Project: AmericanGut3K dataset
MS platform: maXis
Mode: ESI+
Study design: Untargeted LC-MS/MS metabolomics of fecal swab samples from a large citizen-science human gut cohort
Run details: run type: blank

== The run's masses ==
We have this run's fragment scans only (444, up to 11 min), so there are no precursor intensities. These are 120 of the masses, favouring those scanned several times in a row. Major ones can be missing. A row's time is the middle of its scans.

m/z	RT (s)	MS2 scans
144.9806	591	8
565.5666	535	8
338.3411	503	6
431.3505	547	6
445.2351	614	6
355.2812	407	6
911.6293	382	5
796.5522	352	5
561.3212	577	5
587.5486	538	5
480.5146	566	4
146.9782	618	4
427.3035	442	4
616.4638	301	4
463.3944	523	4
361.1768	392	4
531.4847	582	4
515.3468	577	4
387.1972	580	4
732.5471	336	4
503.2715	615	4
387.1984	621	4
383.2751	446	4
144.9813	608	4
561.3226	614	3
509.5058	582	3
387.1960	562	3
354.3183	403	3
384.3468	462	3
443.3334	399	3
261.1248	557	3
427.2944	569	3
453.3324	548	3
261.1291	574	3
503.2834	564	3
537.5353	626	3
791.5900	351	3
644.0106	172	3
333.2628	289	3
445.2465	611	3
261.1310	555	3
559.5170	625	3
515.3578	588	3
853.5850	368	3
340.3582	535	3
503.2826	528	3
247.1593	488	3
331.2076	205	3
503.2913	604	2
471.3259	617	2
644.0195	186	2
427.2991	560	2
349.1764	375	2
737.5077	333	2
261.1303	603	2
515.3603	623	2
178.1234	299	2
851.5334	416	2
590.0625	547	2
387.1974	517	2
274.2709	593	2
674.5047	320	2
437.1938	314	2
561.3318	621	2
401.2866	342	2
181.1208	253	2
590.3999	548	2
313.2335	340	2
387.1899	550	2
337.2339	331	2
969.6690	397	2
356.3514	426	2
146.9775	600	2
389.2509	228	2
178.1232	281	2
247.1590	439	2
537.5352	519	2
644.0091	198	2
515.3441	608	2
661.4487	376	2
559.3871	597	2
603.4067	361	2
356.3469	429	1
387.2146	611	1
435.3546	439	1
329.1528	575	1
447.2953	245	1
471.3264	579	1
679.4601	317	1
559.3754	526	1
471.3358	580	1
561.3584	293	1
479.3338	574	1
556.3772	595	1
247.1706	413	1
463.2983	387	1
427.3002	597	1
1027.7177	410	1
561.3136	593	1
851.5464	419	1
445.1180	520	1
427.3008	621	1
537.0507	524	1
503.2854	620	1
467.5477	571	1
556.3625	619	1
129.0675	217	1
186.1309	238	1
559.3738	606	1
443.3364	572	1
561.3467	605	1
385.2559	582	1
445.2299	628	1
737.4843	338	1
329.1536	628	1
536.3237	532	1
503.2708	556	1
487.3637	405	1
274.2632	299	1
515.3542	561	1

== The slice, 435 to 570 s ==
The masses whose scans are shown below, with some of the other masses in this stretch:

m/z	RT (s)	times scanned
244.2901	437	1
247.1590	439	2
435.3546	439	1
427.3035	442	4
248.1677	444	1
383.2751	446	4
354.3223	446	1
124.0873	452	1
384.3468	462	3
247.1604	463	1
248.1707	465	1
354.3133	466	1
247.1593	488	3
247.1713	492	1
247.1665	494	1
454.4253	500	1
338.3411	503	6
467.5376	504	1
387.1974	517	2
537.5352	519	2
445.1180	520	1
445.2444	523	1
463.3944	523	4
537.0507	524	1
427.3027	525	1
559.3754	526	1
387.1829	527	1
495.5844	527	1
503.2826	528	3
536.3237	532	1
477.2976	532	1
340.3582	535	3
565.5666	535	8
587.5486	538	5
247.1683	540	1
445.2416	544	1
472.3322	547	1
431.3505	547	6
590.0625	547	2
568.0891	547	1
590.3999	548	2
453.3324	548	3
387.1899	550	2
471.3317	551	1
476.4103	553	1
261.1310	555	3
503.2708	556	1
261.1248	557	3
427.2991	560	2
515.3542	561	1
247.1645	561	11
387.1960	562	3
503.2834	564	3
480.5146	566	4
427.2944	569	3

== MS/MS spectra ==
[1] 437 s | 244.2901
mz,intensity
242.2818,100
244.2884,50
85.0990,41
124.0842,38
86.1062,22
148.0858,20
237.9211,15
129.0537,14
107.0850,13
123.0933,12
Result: Formula: undetermined. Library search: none.

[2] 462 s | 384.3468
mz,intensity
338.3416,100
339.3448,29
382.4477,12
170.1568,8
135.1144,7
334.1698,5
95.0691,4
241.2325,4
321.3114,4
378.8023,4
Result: Likely formula C23H45NO3 ([M+H]+, ion C23H46NO3+). This scan alone may not settle the call.
Assigned peaks:
  338.3416 C22H44NO+ loss of CH2O2

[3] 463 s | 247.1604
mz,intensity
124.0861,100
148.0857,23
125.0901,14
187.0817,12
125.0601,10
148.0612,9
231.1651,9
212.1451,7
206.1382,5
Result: Possibly a dimer of the ion at 124.0861. Formula: undetermined. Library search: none.

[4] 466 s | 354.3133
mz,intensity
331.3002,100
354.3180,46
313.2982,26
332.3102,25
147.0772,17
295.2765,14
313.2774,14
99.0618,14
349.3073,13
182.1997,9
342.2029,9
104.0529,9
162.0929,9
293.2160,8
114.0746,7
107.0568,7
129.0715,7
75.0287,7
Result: Ion formula C23H41NNa+; adduct and structure open. This ion alone may not settle the call. Some main peaks are unassigned, so the spectrum may be mixed.

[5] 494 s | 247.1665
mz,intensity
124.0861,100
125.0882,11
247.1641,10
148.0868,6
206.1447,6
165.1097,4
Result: Ion formula probably C12H19N6+. This scan alone may not settle the call.
Assigned peaks:
  124.0861 C6H10N3+ loss of C6H9N3
  148.0868 C8H10N3+ loss of C4H9N3
  247.1641 C12H19N6+ precursor

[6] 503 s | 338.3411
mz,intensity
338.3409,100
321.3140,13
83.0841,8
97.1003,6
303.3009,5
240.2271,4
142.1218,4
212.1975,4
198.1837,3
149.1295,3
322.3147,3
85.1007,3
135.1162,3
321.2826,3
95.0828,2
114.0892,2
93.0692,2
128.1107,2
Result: Probably FA 22:1 amide, C22H43NO, as [M+H]+.

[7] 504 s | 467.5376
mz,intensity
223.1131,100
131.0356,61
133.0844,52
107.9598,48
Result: Ion formula probably C32H68N+. What was isolated is the M+1 isotope of that ion.

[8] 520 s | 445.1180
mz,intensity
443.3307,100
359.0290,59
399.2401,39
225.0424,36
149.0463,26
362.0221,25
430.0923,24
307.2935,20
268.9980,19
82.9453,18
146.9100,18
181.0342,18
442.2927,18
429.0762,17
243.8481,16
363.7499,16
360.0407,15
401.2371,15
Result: Ion formula probably C20H26KN2O5S+. This scan alone may not settle the call.

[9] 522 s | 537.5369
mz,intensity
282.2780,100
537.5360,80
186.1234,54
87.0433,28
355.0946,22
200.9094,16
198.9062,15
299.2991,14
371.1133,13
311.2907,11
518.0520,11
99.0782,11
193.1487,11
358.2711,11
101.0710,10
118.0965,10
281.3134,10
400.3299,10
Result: Ion formula probably C34H69N2O2+.

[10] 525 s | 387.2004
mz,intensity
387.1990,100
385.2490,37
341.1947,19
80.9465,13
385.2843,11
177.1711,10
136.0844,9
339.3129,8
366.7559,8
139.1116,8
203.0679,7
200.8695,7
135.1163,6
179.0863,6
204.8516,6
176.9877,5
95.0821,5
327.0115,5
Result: Losses from the precursor: CH2O2 to 341.1947. Low-mass fragments fit 135.1163 C10H15+. Formula: undetermined. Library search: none.

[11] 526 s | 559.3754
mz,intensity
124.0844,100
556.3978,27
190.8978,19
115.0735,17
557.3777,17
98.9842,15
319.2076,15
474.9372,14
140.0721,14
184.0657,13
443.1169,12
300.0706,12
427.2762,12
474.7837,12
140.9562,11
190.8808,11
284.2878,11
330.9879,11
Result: Formula: undetermined. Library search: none.

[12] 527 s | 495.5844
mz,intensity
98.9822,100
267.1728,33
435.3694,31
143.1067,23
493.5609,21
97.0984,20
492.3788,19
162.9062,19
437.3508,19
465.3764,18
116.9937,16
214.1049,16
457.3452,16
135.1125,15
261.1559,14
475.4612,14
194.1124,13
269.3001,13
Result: Low-mass fragments fit 143.1067 C8H15O2+, 135.1125 C5H15N2O2+. Formula: undetermined. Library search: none.

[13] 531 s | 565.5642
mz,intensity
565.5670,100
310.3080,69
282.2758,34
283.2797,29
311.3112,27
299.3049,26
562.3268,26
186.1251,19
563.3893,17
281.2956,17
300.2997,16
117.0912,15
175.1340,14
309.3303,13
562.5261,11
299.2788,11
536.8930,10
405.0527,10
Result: Ion formula probably C36H73N2O2+. This scan alone may not settle the call.

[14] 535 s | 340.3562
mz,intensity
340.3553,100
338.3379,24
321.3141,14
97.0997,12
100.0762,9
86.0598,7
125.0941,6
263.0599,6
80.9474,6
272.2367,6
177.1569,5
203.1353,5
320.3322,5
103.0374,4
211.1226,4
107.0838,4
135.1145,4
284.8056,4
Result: Ion formula probably C22H46NO+. This scan alone may not settle the call.

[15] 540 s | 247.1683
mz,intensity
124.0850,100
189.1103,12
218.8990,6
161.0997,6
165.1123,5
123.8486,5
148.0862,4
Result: Ion formula probably C12H19N6+. This scan alone may not settle the call. Some main peaks are unassigned, so the spectrum may be mixed.

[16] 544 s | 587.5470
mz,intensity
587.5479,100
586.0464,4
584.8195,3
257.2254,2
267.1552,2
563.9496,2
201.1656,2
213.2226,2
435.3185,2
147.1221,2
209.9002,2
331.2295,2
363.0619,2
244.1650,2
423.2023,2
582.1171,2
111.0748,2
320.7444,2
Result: Ion formula probably C36H72N2NaO2+. This ion alone may not settle the call.

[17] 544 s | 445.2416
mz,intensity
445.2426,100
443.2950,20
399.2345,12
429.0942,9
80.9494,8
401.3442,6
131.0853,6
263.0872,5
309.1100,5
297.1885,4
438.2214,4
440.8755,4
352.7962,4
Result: Losses from the precursor: CH2O2 to 399.2345. Low-mass fragments fit 131.0853 C10H11+. Formula: undetermined. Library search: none.

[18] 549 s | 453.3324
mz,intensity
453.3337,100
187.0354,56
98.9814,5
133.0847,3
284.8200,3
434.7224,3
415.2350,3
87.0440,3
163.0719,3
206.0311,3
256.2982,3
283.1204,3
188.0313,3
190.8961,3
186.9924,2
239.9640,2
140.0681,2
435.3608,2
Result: Ion formula probably C23H50O6P+. This scan alone may not settle the call.
Possible structures for C23H49O6P [M+H]+ (probability):
  2,3-dihydroxypropyl icosyl hydrogen phosphate, CCCCCCCCCCCCCCCCCCCCOP(=O)(O)OCC(O)CO (0.08)
  CC(C)(CCCCCO)CCCCOCCCCC(C)(C)CCCCOP(=O)(O)O (0.03)
  none of these (0.89)
Assigned peaks:
  87.0440 C4H7O2+
  187.0354 C4H12O6P+
  453.3337 C23H50O6P+ precursor

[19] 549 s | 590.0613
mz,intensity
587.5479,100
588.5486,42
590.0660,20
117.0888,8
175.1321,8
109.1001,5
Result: Reads as inorganic or metal-containing ion. This scan alone may not settle the call.

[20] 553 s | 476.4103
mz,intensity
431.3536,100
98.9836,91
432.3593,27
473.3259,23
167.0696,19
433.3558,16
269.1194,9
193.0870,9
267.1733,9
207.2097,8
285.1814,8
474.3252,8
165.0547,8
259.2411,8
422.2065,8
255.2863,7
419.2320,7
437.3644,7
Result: Ion formula probably C30H54NO3+.

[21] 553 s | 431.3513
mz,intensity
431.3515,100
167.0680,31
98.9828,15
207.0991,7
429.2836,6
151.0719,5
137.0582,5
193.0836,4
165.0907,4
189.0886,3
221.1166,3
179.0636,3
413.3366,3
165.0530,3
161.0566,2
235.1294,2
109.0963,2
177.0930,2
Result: Ion formula C28H47O3+; adduct and structure open. This scan alone may not settle the call.

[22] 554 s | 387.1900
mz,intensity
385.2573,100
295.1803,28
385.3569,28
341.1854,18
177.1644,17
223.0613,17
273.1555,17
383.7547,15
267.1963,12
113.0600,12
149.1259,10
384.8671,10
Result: Losses from the precursor: CH2O2 to 341.1854. Low-mass fragments fit 113.0600 C6H9O2+. Formula: undetermined. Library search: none.

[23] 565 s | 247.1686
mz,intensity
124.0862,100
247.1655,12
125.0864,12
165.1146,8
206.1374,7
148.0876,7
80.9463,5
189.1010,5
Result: Ion formula probably C16H23O2+. This scan alone may not settle the call. Some main peaks are unassigned, so the spectrum may be mixed.

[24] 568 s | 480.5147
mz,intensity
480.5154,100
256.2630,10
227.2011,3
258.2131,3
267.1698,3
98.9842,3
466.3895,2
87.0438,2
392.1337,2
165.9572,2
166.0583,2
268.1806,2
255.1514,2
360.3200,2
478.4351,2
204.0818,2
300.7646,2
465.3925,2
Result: Ion formula probably C32H66NO+.

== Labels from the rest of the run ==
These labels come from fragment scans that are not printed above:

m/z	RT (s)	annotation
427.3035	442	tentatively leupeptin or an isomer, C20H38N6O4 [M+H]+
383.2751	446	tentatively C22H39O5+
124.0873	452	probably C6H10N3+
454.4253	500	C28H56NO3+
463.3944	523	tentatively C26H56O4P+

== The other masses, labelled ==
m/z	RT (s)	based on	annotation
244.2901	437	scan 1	unknown
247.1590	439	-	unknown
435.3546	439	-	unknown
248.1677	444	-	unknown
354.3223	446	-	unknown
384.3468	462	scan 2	probably C23H45NO3 [M+H]+
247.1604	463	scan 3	unknown
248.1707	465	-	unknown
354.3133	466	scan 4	probably C23H41NNa+ (the spectrum may be mixed)
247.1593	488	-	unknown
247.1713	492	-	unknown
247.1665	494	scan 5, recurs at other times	tentatively C12H19N6+ (perhaps background, or a peak's tail)
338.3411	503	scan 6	likely FA 22:1 amide, C22H43NO [M+H]+, usually a lab contaminant
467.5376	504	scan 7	perhaps an isotope peak of C32H68N+
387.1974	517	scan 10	unknown
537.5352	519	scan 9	tentatively C34H69N2O2+
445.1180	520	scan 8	tentatively C20H26KN2O5S+
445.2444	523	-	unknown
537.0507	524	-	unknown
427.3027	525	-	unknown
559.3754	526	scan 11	unknown
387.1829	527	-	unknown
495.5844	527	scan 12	unknown
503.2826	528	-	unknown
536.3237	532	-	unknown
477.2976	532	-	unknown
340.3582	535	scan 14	tentatively C22H46NO+
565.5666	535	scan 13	tentatively C36H73N2O2+
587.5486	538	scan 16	tentatively C36H72N2NaO2+
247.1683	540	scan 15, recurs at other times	tentatively C12H19N6+ (the spectrum may be mixed) (perhaps background, or a peak's tail)
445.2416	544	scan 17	unknown
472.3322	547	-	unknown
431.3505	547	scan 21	probably C28H47O3+
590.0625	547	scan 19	probably an inorganic or metal-containing ion
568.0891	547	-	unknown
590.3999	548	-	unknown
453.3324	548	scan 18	tentatively C23H50O6P+
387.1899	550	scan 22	unknown
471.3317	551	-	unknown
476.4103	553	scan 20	tentatively C30H54NO3+
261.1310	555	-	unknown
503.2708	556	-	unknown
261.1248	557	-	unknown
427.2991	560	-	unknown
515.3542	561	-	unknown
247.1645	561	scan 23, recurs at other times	tentatively C16H23O2+ (the spectrum may be mixed) (perhaps background, or a peak's tail)
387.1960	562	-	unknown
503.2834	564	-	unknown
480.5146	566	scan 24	tentatively C32H66NO+
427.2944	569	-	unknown